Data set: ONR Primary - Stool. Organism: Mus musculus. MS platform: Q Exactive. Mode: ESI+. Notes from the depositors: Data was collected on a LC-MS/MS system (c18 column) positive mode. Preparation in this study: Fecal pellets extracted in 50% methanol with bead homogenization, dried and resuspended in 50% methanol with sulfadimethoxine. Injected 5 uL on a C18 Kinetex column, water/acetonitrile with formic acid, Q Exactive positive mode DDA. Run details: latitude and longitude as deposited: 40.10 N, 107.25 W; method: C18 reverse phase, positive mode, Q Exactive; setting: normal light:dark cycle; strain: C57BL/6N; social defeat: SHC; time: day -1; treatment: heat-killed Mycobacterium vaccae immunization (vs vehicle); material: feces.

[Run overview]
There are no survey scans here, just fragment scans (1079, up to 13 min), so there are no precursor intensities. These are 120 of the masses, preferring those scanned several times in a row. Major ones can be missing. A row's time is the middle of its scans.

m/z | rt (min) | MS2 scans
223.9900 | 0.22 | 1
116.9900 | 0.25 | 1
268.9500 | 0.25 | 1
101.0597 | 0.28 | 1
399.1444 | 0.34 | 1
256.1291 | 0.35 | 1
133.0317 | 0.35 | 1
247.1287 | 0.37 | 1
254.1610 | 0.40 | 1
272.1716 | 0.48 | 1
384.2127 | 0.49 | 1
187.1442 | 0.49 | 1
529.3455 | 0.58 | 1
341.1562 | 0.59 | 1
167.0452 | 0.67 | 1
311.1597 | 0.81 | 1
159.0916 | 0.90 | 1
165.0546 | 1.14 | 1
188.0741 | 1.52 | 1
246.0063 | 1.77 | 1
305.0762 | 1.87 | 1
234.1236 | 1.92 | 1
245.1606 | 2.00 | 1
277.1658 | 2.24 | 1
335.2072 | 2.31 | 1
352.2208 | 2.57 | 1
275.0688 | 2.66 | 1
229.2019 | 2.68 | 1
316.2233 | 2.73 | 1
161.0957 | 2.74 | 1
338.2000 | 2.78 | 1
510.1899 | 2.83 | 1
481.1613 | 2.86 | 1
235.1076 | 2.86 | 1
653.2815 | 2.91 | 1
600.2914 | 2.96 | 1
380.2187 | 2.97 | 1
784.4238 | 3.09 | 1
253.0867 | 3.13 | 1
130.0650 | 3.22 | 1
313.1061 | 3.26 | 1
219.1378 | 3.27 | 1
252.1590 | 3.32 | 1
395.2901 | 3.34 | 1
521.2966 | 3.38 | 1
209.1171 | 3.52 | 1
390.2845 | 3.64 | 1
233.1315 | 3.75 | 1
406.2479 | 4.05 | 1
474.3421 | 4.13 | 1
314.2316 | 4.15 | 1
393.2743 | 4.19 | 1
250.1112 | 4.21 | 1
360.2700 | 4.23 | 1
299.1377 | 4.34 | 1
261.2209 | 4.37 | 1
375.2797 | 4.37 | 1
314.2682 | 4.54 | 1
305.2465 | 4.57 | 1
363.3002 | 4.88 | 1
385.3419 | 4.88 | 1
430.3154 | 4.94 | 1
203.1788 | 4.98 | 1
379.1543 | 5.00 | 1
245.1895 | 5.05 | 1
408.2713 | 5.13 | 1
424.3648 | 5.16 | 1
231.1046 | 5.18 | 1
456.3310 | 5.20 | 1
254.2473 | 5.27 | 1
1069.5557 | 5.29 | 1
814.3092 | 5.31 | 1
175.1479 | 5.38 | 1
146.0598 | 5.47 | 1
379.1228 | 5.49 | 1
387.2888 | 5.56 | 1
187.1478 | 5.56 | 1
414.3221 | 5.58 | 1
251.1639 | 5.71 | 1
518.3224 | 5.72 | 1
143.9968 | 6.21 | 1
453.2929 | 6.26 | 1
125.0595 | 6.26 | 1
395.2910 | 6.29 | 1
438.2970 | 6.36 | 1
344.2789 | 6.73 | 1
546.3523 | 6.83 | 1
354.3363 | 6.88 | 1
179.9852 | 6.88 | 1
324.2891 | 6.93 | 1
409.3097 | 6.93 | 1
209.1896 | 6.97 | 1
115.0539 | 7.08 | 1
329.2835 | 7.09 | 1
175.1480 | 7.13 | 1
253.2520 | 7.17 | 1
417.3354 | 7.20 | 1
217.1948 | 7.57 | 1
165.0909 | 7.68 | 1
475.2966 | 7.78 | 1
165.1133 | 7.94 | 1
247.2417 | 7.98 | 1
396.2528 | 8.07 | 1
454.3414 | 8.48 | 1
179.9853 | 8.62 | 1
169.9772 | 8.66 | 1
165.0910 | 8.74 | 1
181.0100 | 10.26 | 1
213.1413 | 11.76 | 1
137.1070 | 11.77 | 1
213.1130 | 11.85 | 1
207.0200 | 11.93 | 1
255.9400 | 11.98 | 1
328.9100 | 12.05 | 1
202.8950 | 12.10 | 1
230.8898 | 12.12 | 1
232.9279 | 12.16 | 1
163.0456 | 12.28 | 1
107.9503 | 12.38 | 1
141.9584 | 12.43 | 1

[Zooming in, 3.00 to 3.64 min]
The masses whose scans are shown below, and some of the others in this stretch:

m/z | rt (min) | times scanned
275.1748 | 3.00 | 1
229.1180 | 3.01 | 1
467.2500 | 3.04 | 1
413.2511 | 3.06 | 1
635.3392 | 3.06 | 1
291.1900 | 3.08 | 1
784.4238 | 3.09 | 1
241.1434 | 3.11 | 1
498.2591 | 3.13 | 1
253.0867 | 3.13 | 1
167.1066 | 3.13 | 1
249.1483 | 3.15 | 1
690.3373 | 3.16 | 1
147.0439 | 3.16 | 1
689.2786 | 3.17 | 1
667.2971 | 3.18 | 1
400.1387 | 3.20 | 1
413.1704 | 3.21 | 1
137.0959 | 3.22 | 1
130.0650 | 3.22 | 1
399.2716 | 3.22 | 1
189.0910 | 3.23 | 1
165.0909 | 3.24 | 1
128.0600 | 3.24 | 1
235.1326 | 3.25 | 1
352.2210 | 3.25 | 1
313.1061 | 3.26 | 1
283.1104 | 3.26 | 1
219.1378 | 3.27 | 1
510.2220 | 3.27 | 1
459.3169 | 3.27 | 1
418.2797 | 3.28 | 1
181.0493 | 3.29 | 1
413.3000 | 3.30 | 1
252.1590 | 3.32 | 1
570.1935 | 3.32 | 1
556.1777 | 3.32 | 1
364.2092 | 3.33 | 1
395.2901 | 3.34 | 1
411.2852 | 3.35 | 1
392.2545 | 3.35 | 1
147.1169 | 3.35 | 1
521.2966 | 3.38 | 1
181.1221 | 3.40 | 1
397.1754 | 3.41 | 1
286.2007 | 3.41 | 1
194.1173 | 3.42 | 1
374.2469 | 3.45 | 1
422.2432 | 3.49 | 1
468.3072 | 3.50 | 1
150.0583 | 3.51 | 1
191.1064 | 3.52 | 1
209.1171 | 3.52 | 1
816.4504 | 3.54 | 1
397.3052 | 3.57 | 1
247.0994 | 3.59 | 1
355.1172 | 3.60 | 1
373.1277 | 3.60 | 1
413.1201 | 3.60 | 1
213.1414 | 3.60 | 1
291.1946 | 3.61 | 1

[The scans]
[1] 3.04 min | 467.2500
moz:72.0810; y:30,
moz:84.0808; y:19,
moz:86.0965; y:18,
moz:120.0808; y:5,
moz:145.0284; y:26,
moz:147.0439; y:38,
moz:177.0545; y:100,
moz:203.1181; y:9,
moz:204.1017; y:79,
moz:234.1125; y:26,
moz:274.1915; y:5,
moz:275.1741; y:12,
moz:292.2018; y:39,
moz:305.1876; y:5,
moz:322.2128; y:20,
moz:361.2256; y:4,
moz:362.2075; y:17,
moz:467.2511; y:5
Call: C22H35N4O7+; most likely C22H34N4O7 as [M+H]+. No structure assigned. Likely class: Carboxylic acids and derivatives. This scan alone may not settle the call.
Fragment ions: m/z 72.0810 C4H10N+ | m/z 84.0808 C5H10N+ | m/z 86.0965 C5H12N+ | m/z 120.0808 C8H10N+ | m/z 145.0284 C9H5O2+ | m/z 147.0439 C9H7O2+ | m/z 177.0545 C10H9O3+ | m/z 203.1181 C12H15N2O+ | m/z 204.1017 C12H14NO2+ | m/z 234.1125 C13H16NO3+ | m/z 274.1915 C16H24N3O+ | m/z 292.2018 C16H26N3O2+ | m/z 322.2128 C17H28N3O3+ | m/z 362.2075 C19H28N3O4+ | m/z 467.2511 C22H35N4O7+ precursor

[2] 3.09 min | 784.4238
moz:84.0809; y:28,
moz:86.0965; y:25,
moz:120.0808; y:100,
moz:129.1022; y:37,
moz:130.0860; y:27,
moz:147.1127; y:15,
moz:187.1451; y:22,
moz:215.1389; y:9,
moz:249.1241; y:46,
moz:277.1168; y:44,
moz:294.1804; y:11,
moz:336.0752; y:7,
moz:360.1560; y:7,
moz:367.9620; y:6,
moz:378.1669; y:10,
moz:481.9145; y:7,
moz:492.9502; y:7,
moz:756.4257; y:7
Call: C39H58N7O10+; most likely C39H57N7O10 as [M+H]+. No structure assigned. Likely class: Carboxylic acids and derivatives.
Fragment ions: m/z 84.0809 C5H10N+ | m/z 86.0965 C5H12N+ | m/z 120.0808 C8H10N+ | m/z 129.1022 C6H13N2O+ | m/z 130.0860 C6H12NO2+ | m/z 147.1127 C6H15N2O2+ | m/z 215.1389 C10H19N2O3+ | m/z 249.1241 C13H17N2O3+ | m/z 277.1168 C12H15N5O3+• | m/z 294.1804 C15H24N3O3+ | m/z 756.4257 C38H58N7O9+

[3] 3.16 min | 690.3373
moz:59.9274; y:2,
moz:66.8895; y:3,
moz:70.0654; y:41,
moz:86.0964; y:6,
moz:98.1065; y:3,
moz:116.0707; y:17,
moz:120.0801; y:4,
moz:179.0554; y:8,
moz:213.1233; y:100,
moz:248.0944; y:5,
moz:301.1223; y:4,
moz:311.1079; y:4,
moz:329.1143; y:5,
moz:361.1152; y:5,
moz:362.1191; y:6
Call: The ion is C30H52N5O11S+.
Fragment ions: m/z 70.0654 C4H8N+ | m/z 86.0964 C5H12N+ | m/z 116.0707 C5H10NO2+ | m/z 213.1233 C10H17N2O3+ | m/z 311.1079 C10H19N2O9+ | m/z 329.1143 C17H17N2O5+ | m/z 362.1191 C13H20N3O9+

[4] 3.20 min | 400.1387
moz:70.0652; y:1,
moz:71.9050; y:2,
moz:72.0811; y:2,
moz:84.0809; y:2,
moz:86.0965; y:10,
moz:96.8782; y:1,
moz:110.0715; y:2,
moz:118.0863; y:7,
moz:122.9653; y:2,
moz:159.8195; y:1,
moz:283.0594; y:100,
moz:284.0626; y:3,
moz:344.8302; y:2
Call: Precursor ion composition C21H22NO7+; no structure assigned.
Fragment ions: m/z 86.0965 C5H12N+ | m/z 118.0863 C5H12NO2+ | m/z 283.0594 C16H11O5+

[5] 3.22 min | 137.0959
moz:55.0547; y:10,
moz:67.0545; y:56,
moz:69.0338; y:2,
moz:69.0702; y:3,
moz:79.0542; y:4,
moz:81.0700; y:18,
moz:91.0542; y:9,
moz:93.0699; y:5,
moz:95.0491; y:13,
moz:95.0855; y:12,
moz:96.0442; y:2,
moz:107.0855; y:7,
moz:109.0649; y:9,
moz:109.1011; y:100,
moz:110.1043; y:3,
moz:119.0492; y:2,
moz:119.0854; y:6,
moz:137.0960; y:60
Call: Level 3: related to the [M+H-H2O]+ ion of Geranic acid, CC(C)=CCCC(C)=CC(=O)O, with -CH2 (-14.0157 Da). That gives C9H13O+. The link is tentative.
Fragment ions: m/z 55.0547 C4H7+ | m/z 67.0545 C5H7+ | m/z 69.0338 C4H5O+ | m/z 69.0702 C5H9+ | m/z 79.0542 C6H7+ | m/z 81.0700 C6H9+ | m/z 91.0542 C7H7+ | m/z 93.0699 C7H9+ | m/z 95.0491 C6H7O+ | m/z 95.0855 C7H11+ | m/z 107.0855 C8H11+ | m/z 109.0649 C7H9O+ | m/z 109.1011 C8H13+ | m/z 119.0854 C9H11+ | m/z 137.0960 C9H13O+ precursor

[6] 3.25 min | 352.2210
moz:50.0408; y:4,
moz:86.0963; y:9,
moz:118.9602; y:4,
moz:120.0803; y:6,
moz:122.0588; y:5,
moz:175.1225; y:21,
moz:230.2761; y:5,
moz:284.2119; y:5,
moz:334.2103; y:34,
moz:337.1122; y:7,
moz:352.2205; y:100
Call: Tentatively CCCCC(CN(O)C=O)C(=O)NC(C(=O)N(C)C)C(C)(C)C (C16H31N3O4, [M+Na]+).
Fragment ions: m/z 86.0963 C5H12N+ | m/z 120.0803 C8H10N+ | m/z 175.1225 C11H15N2+ | m/z 334.2103 C16H29N3NaO3+ | m/z 352.2205 C16H31N3NaO4+ precursor

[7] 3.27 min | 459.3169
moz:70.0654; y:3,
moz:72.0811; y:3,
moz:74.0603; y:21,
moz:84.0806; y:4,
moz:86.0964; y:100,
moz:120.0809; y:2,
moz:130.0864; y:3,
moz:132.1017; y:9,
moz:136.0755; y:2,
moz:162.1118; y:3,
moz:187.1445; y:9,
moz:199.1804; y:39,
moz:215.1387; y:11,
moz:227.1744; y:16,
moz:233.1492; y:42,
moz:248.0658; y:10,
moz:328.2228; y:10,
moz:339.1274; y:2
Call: C22H43N4O6+; most likely C22H42N4O6 as [M+H]+. No structure assigned. Likely class: Polypeptides.
Fragment ions: m/z 74.0603 C3H8NO+ | m/z 84.0806 C5H10N+ | m/z 86.0964 C5H12N+ | m/z 132.1017 C6H14NO2+ | m/z 187.1445 C9H19N2O2+ | m/z 199.1804 C11H23N2O+ | m/z 215.1387 C10H19N2O3+ | m/z 227.1744 C12H23N2O2+ | m/z 233.1492 C10H21N2O4+ | m/z 328.2228 C16H30N3O4+

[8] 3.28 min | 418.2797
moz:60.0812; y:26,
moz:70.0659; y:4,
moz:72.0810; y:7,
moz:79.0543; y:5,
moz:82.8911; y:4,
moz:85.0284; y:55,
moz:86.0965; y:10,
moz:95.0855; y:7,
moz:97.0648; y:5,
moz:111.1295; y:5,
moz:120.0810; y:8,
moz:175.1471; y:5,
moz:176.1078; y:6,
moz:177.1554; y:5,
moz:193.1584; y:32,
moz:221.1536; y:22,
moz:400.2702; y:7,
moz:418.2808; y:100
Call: Best ion formula, uncertain: C21H40NO7+.
Fragment ions: m/z 60.0812 C3H10N+ | m/z 70.0659 C4H8N+ | m/z 72.0810 C4H10N+ | m/z 79.0543 C6H7+ | m/z 85.0284 C4H5O2+ | m/z 86.0965 C5H12N+ | m/z 95.0855 C7H11+ | m/z 97.0648 C6H9O+ | m/z 120.0810 C8H10N+ | m/z 175.1471 C13H19+ | m/z 176.1078 C11H14NO+ | m/z 193.1584 C13H21O+ | m/z 221.1536 C14H21O2+ | m/z 400.2702 C21H38NO6+ | m/z 418.2808 C21H40NO7+ precursor

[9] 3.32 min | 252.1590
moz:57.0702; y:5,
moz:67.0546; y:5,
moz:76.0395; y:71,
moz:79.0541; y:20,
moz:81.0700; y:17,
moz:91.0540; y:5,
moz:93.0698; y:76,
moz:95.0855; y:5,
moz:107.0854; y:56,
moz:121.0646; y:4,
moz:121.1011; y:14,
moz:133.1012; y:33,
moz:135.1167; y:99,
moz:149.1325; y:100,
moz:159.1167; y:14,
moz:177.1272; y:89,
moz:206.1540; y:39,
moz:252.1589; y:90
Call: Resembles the [M+H]+ spectrum of *N=CC(=O)O with * = one 8:1 acyl chain (m/z 198.1125); the precursor differs by +C4H6. Ion C14H22NO3+, neutral C14H21NO3. The link is tentative.
Fragment ions: m/z 67.0546 C5H7+ | m/z 76.0395 C2H6NO2+ | m/z 79.0541 C6H7+ | m/z 81.0700 C6H9+ | m/z 93.0698 C7H9+ | m/z 95.0855 C7H11+ | m/z 107.0854 C8H11+ | m/z 121.1011 C9H13+ | m/z 133.1012 C10H13+ | m/z 135.1167 C10H15+ | m/z 149.1325 C11H17+ | m/z 159.1167 C12H15+ | m/z 177.1272 C12H17O+ | m/z 206.1540 C13H20NO+ | m/z 252.1589 C14H22NO3+ precursor

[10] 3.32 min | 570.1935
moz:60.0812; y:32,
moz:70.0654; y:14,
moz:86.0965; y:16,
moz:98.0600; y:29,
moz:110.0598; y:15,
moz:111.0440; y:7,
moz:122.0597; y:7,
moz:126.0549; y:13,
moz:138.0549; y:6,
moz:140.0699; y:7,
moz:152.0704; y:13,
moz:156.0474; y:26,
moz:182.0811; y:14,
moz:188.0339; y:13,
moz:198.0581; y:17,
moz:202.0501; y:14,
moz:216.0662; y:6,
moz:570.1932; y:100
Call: Ranked ion formulas (unconfirmed): C33H32NO6S+, score 0.54. Assuming C33H32NO6S+: assigned ions: 216.0662 C12H10NO3+, 202.0501 C11H8NO3+, 198.0581 C9H12NO2S+, 188.0339 C10H6NO3+, 182.0811 C9H12NO3+, 156.0474 C7H10NOS+, 152.0704 C8H10NO2+, 140.0699 C7H10NO2+, 138.0549 C7H8NO2+, 126.0549 C6H8NO2+, 122.0597 C7H8NO+, 111.0440 C6H7O2+, 110.0598 C6H8NO+, 98.0600 C5H8NO+, 86.0965 C5H12N+, 70.0654 C4H8N+, 60.0812 C3H10N+.

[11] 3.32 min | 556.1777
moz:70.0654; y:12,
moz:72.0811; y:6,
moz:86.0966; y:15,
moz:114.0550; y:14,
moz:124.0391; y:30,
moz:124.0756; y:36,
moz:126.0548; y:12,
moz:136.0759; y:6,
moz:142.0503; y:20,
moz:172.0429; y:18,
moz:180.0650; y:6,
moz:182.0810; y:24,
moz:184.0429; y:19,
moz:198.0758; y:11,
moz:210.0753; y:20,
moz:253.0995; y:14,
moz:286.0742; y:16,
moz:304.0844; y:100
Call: Fragments with one fitting formula: 142.0503 C6H8NO3+, 136.0759 C8H10NO+, 126.0548 C6H8NO2+, 124.0756 C7H10NO+, 124.0391 C6H6NO2+, 114.0550 C5H8NO2+, 86.0966 C5H12N+, 72.0811 C4H10N+, 70.0654 C4H8N+. Often a marker: 86.0966 (leucine or isoleucine immonium); isomers are possible. Ranked ion formulas (unconfirmed): C32H30NO6S+, score 0.22; C24H34N3O8S2+, score 0.12.

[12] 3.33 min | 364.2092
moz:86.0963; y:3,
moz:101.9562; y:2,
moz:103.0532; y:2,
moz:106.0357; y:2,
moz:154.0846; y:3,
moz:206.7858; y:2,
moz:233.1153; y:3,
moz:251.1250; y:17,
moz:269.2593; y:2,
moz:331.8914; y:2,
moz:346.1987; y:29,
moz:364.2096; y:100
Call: C18H31NNaO5+; most likely C18H31NO5 as [M+Na]+. No structure assigned.
Fragment ions: m/z 86.0963 C5H12N+ | m/z 103.0532 C8H7+ | m/z 154.0846 C6H13NNaO2+ | m/z 233.1153 C12H18NaO3+ | m/z 251.1250 C12H20NaO4+ | m/z 346.1987 C18H29NNaO4+ | m/z 364.2096 C18H31NNaO5+ precursor

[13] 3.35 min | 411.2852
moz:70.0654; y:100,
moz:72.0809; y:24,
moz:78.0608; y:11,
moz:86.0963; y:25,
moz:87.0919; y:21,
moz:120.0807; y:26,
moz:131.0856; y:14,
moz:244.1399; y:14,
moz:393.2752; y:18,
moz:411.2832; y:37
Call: C22H39N2O5+; most likely C22H38N2O5 as [M+H]+. No structure assigned. This scan alone may not settle the call.
Fragment ions: m/z 70.0654 C4H8N+ | m/z 72.0809 C4H10N+ | m/z 86.0963 C5H12N+ | m/z 87.0919 C4H11N2+ | m/z 120.0807 C8H10N+ | m/z 131.0856 C10H11+ | m/z 393.2752 C22H37N2O4+ | m/z 411.2832 C22H39N2O5+ precursor

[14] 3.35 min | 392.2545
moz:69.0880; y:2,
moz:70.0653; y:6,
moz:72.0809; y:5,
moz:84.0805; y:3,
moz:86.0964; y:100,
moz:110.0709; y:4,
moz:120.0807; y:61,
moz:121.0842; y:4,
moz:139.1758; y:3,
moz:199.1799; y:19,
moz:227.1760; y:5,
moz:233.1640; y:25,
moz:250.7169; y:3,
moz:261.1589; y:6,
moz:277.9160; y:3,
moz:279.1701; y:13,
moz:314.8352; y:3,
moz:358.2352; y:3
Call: Tentatively Leu-Leu-Phe, CC(C)CC(N)C(=O)NC(CC(C)C)C(=O)NC(Cc1ccccc1)C(=O)O or a related isomer (C21H33N3O4, [M+H]+). Likely class: Polypeptides.
Ranked candidates for C21H33N3O4 [M+H]+: Leu-Leu-Phe, CC(C)CC(N)C(=O)NC(CC(C)C)C(=O)NC(Cc1ccccc1)C(=O)O: 0.21 | Ile-Leu-Phe, CCC(C)C(N)C(=O)NC(CC(C)C)C(=O)NC(Cc1ccccc1)C(=O)O: 0.05 | Leu-Ile-Phe, CCC(C)C(NC(=O)C(N)CC(C)C)C(=O)NC(Cc1ccccc1)C(=O)O: 0.05 | Ile-Ile-Phe, CCC(C)C(N)C(=O)NC(C(=O)NC(Cc1ccccc1)C(=O)O)C(C)CC: 0.04 | something else: 0.65
Fragment ions: m/z 70.0653 C4H8N+ | m/z 72.0809 C4H10N+ | m/z 86.0964 C5H12N+ | m/z 120.0807 C8H10N+ | m/z 199.1799 C11H23N2O+ | m/z 227.1760 C12H23N2O2+ | m/z 233.1640 C14H21N2O+ | m/z 261.1589 C15H21N2O2+ | m/z 279.1701 C15H23N2O3+

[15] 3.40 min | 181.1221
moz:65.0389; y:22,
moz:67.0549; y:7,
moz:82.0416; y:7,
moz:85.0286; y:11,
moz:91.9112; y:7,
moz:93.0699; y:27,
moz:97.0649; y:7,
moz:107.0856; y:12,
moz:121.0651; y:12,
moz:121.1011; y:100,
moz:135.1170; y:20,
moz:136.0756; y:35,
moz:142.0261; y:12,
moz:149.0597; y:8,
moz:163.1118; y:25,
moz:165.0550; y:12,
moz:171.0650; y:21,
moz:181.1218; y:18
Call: C11H17O2+; most likely C11H16O2 as [M+H]+. No structure assigned.
Ranked candidates for C11H16O2 [M+H]+: Dihydroactinidiolide, CC1(C)CCCC2(C)OC(=O)C=C12: 0.26 | something else: 0.74
Fragment ions: m/z 65.0389 C5H5+ | m/z 67.0549 C5H7+ | m/z 85.0286 C4H5O2+ | m/z 93.0699 C7H9+ | m/z 97.0649 C6H9O+ | m/z 107.0856 C8H11+ | m/z 121.0651 C8H9O+ | m/z 121.1011 C9H13+ | m/z 135.1170 C10H15+ | m/z 163.1118 C11H15O+ | m/z 181.1218 C11H17O2+ precursor

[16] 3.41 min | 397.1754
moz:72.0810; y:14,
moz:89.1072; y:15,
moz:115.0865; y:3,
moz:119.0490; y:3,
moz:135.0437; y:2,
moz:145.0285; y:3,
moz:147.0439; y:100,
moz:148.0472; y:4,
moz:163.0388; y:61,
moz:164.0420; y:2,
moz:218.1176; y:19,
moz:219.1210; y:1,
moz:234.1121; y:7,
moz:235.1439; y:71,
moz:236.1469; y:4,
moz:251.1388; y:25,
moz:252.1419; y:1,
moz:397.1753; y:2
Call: [M+H]+ of C22H24N2O5, probably O=C(C=Cc1ccc(O)cc1)NCCCCNC(=O)C=Cc1ccc(O)c(O)c1.
Ranked candidates for C22H24N2O5 [M+H]+: O=C(C=Cc1ccc(O)cc1)NCCCCNC(=O)C=Cc1ccc(O)c(O)c1: 0.75 | something else: 0.25
Fragment ions: m/z 72.0810 C4H10N+ | m/z 89.1072 C4H13N2+ | m/z 147.0439 C9H7O2+ coumaroyl acylium | m/z 163.0388 C9H7O3+ caffeoyl acylium | m/z 218.1176 C13H16NO2+ from *CCCCNC(=O)C=Cc1ccc(O)cc1 | m/z 234.1121 C13H16NO3+ from *CCCCNC(=O)C=Cc1ccc(O)c(O)c1 | m/z 235.1439 C13H19N2O2+ from *NCCCCNC(=O)C=Cc1ccc(O)cc1 | m/z 251.1388 C13H19N2O3+ from *NCCCCNC(=O)C=Cc1ccc(O)c(O)c1 | m/z 397.1753 C22H25N2O5+ precursor

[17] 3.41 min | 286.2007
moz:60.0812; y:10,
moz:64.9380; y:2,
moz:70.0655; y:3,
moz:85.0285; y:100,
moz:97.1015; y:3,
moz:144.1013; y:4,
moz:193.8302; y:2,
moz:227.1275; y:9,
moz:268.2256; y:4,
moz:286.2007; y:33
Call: Lipid: CAR 8:1 (C15H27NO4, [M+H]+).
Fragment ions: m/z 60.0812 C3H10N+ | m/z 85.0285 C4H5O2+ | m/z 227.1275 C12H19O4+ | m/z 286.2007 C15H28NO4+ precursor

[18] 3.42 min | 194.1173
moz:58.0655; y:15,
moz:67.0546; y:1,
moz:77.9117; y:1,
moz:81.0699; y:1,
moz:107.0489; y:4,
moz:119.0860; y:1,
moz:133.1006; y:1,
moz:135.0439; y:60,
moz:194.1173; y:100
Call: Tentatively (4-carboxyphenyl)methyl-trimethylazanium, C[N+](C)(C)Cc1ccc(C(=O)O)cc1 (C11H16NO2, [M]+).
Ranked candidates for C11H16NO2 [M]+: (4-carboxyphenyl)methyl-trimethylazanium, C[N+](C)(C)Cc1ccc(C(=O)O)cc1: 0.58 | (3-carboxyphenyl)methyl-trimethylazanium, C[N+](C)(C)Cc1cccc(C(=O)O)c1: 0.06 | something else: 0.36
Fragment ions: m/z 58.0655 C3H8N+ | m/z 107.0489 C7H7O+ | m/z 135.0439 C8H7O2+ | m/z 194.1173 C11H16NO2+ precursor

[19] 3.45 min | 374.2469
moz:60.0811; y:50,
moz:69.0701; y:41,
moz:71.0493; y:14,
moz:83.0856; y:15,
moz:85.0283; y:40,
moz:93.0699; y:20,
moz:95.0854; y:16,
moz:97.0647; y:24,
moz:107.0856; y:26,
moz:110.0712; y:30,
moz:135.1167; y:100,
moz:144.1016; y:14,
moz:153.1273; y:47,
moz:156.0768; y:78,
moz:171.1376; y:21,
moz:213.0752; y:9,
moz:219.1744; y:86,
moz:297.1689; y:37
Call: Fragments with one fitting formula: 171.1376 C10H19O2+, 156.0768 C6H10N3O2+, 153.1273 C10H17O+, 144.1016 C7H14NO2+, 135.1167 C10H15+, 110.0712 C5H8N3+, 107.0856 C8H11+, 97.0647 C6H9O+, 95.0854 C7H11+, 93.0699 C7H9+, 85.0283 C4H5O2+, 83.0856 C6H11+, 71.0493 C4H7O+, 69.0701 C5H9+, 60.0811 C3H10N+. Often a marker: 110.0712 (histidine immonium), 85.0283 (the acylcarnitine marker); isomers are possible. Ranked ion formulas (unconfirmed): C18H36N3O3S+, score 0.18.

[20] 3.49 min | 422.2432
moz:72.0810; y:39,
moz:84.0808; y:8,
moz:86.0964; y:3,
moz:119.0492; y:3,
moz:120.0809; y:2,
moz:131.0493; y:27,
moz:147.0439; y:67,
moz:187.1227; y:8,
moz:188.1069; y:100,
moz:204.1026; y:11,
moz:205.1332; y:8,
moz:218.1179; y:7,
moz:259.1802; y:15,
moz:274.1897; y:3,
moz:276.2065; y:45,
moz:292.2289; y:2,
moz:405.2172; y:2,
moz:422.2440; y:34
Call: C25H32N3O3+; most likely C25H31N3O3 as [M+H]+. No structure assigned.
Fragment ions: m/z 72.0810 C4H10N+ | m/z 84.0808 C5H10N+ | m/z 131.0493 C9H7O+ | m/z 147.0439 C9H7O2+ | m/z 187.1227 C12H15N2+ | m/z 188.1069 C12H14NO+ | m/z 204.1026 C12H14NO2+ | m/z 205.1332 C12H17N2O+ | m/z 218.1179 C13H16NO2+ | m/z 259.1802 C16H23N2O+ | m/z 276.2065 C16H26N3O+ | m/z 422.2440 C25H32N3O3+ precursor

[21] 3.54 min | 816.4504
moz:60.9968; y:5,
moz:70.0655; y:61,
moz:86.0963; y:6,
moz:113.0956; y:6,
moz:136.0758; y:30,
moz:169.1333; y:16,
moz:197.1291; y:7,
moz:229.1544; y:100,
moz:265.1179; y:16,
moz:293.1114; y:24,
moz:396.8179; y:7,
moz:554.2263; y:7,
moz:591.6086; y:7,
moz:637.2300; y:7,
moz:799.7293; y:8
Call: C40H62N7O11+; most likely C40H61N7O11 as [M+H]+. No structure assigned. Likely class: Carboxylic acids and derivatives.
Fragment ions: m/z 70.0655 C4H8N+ | m/z 86.0963 C5H12N+ | m/z 113.0956 C7H13O+ | m/z 136.0758 C8H10NO+ | m/z 169.1333 C9H17N2O+ | m/z 197.1291 C10H17N2O2+ | m/z 229.1544 C11H21N2O3+ | m/z 265.1179 C13H17N2O4+

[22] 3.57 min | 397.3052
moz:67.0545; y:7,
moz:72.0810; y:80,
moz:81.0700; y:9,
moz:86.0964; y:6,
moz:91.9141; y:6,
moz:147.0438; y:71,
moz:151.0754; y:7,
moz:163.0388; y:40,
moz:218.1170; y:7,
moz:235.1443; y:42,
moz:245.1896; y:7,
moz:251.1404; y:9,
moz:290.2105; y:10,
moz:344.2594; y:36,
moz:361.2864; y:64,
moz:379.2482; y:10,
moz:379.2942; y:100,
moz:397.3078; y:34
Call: C22H41N2O4+; most likely C22H40N2O4 as [M+H]+. No structure assigned.
Ranked candidates for C22H40N2O4 [M+H]+: CCCCCC(O)C=CC1C(O)CC(=O)C1CCCCC(=O)NCCCCN (in silico): 0.13 | something else: 0.87
Fragment ions: m/z 67.0545 C5H7+ | m/z 72.0810 C4H10N+ | m/z 81.0700 C6H9+ | m/z 86.0964 C5H12N+ | m/z 147.0438 C9H7O2+ | m/z 151.0754 C9H11O2+ | m/z 163.0388 C9H7O3+ | m/z 218.1170 C13H16NO2+ | m/z 344.2594 C22H34NO2+ | m/z 379.2942 C22H39N2O3+ | m/z 397.3078 C22H41N2O4+ precursor

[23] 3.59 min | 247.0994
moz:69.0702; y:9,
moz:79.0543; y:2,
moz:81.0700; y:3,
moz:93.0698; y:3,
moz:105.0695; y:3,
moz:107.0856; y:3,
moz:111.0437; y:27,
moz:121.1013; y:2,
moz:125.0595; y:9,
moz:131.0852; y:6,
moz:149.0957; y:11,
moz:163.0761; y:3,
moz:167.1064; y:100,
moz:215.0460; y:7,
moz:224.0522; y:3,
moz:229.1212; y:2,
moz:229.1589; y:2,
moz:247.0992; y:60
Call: Best ion formula, uncertain: C11H19O4S+.
Fragment ions: m/z 69.0702 C5H9+ | m/z 111.0437 C6H7O2+ | m/z 125.0595 C7H9O2+ | m/z 131.0852 C10H11+ | m/z 149.0957 C10H13O+ | m/z 167.1064 C10H15O2+ | m/z 247.0992 C11H19O4S+ precursor

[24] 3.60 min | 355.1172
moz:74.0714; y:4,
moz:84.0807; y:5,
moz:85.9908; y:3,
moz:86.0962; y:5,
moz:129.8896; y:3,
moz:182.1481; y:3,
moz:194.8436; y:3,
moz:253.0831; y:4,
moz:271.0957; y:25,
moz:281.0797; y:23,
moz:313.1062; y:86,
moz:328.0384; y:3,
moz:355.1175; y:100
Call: The ion is C20H19O6+.
Ranked candidates for C20H18O6 [M+H]+: Triacetyl resveratrol, CC(=O)Oc1ccc(C=Cc2cc(OC(C)=O)cc(OC(C)=O)c2)cc1: 0.10 | COc1cc(C=CC=O)cc(-c2cc(C=CC=O)cc(OC)c2O)c1O: 0.07 | COc1cc(-c2oc3c(OC)cc(C=CCO)cc3c2C=O)ccc1O: 0.04 | something else: 0.79
Fragment ions: m/z 271.0957 C16H15O4+ | m/z 281.0797 C17H13O4+ | m/z 313.1062 C18H17O5+ | m/z 355.1175 C20H19O6+ precursor

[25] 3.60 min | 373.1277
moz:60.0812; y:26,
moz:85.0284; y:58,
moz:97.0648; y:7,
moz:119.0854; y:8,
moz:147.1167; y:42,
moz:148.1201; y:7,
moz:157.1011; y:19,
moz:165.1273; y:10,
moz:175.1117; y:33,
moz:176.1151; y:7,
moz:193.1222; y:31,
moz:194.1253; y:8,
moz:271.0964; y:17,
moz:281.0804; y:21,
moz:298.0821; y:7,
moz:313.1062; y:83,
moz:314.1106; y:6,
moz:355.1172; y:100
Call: C20H21O7+; most likely C20H20O7 as [M+H]+. No structure assigned.
Fragment ions: m/z 85.0284 C4H5O2+ | m/z 97.0648 C6H9O+ | m/z 119.0854 C9H11+ | m/z 147.1167 C11H15+ | m/z 157.1011 C12H13+ | m/z 175.1117 C12H15O+ | m/z 193.1222 C12H17O2+ | m/z 271.0964 C16H15O4+ | m/z 281.0804 C17H13O4+ | m/z 313.1062 C18H17O5+ | m/z 355.1172 C20H19O6+

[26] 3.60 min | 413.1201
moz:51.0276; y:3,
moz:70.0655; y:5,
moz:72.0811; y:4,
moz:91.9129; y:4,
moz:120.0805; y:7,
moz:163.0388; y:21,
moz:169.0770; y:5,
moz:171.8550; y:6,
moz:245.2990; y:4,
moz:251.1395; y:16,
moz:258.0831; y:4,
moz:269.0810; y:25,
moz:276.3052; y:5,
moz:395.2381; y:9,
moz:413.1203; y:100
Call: Fragments with one fitting formula: 120.0805 C8H10N+, 72.0811 C4H10N+, 70.0655 C4H8N+. Often a marker: 120.0805 (phenylalanine immonium), 70.0655 (proline immonium); isomers are possible.

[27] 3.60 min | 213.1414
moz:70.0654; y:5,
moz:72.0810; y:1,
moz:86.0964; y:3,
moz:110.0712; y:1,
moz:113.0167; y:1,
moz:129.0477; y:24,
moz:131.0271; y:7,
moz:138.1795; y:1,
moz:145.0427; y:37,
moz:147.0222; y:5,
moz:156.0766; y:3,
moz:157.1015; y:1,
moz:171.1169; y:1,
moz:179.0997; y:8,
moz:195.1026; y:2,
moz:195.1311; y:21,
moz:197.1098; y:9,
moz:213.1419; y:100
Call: Precursor loses H2O to 195.1311. Fragments with one fitting formula: 86.0964 C5H12N+, 70.0654 C4H8N+.

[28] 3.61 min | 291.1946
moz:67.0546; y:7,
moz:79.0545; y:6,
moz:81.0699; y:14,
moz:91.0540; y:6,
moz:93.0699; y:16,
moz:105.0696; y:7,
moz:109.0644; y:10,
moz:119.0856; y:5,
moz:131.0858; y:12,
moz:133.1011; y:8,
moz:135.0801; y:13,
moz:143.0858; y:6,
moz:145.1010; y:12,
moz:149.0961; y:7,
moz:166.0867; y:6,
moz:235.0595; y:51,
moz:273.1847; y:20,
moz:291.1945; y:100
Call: The ion is C18H27O3+.
Fragment ions: m/z 67.0546 C5H7+ | m/z 79.0545 C6H7+ | m/z 81.0699 C6H9+ | m/z 91.0540 C7H7+ | m/z 93.0699 C7H9+ | m/z 105.0696 C8H9+ | m/z 109.0644 C7H9O+ | m/z 119.0856 C9H11+ | m/z 131.0858 C10H11+ | m/z 133.1011 C10H13+ | m/z 135.0801 C9H11O+ | m/z 143.0858 C11H11+ | m/z 145.1010 C11H13+ | m/z 149.0961 C10H13O+ | m/z 273.1847 C18H25O2+ | m/z 291.1945 C18H27O3+ precursor

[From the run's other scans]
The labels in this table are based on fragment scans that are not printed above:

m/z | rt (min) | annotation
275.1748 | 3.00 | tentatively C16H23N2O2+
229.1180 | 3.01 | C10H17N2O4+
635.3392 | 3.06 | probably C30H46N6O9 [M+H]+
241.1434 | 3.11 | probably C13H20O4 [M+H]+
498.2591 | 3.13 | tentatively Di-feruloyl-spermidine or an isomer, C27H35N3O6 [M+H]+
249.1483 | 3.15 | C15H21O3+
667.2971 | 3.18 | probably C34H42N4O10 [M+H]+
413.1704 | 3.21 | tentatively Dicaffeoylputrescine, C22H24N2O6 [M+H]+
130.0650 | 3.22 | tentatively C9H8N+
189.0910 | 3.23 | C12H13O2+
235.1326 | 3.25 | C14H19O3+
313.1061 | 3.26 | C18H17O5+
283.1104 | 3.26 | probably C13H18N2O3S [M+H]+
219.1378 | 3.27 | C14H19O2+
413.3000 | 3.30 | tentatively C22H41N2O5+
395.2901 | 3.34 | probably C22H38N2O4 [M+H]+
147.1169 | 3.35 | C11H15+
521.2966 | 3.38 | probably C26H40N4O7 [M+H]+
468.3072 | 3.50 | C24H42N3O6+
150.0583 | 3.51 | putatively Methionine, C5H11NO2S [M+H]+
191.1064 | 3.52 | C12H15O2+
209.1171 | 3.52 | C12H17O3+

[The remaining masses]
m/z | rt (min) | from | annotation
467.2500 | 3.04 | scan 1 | probably C22H34N4O7 [M+H]+
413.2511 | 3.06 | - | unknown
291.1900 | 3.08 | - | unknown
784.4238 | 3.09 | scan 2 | probably C39H57N7O10 [M+H]+
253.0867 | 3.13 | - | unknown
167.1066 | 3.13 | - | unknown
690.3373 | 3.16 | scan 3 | C30H52N5O11S+
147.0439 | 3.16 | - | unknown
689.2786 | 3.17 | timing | probably [M+Na]+ of the molecule that gives 667.2971 (C34H42N4O10)
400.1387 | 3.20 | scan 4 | C21H22NO7+
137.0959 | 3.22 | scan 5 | C9H13O+
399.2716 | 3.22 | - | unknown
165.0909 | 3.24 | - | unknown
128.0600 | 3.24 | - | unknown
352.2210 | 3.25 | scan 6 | tentatively CCCCC(CN(O)C=O)C(=O)NC(C(=O)N(C)C)C(C)(C)C, C16H31N3O4 [M+Na]+
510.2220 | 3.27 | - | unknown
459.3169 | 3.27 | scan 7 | probably C22H42N4O6 [M+H]+
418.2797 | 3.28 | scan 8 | tentatively C21H40NO7+
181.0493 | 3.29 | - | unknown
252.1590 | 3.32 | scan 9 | probably C14H21NO3 [M+H]+
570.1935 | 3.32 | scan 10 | unknown
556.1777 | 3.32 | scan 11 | unknown
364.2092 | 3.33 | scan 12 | probably C18H31NO5 [M+Na]+
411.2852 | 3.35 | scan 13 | probably C22H38N2O5 [M+H]+
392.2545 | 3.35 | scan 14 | tentatively Leu-Leu-Phe or an isomer, C21H33N3O4 [M+H]+
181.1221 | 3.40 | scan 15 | probably C11H16O2 [M+H]+
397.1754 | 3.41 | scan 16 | likely O=C(C=Cc1ccc(O)cc1)NCCCCNC(=O)C=Cc1ccc(O)c(O)c1, C22H24N2O5 [M+H]+
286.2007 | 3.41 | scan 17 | CAR 8:1, C15H27NO4 [M+H]+
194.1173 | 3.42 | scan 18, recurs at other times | tentatively (4-carboxyphenyl)methyl-trimethylazanium, C11H16NO2 [M]+, usually a lab contaminant (perhaps background, or a peak's tail)
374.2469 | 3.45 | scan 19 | unknown
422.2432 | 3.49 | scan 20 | probably C25H31N3O3 [M+H]+
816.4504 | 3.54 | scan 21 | probably C40H61N7O11 [M+H]+
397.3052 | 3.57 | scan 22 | probably C22H40N2O4 [M+H]+
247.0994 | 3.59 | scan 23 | tentatively C11H19O4S+
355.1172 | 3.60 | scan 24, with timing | probably [M+H-H2O]+ of the molecule that gives 373.1277 (C20H20O7)
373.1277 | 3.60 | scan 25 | probably C20H20O7 [M+H]+
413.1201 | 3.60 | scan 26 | unknown
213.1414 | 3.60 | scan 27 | unknown
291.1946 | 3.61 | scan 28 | C18H27O3+

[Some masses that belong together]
- At 3.18 min, 2 masses probably come from one molecule, C34H42N4O10: 667.2971 [M+H]+ and 689.2786 [M+Na]+.
- At 3.60 min, 2 masses probably come from one molecule, C20H20O7: 373.1277 [M+H]+ and 355.1172 [M+H-H2O]+.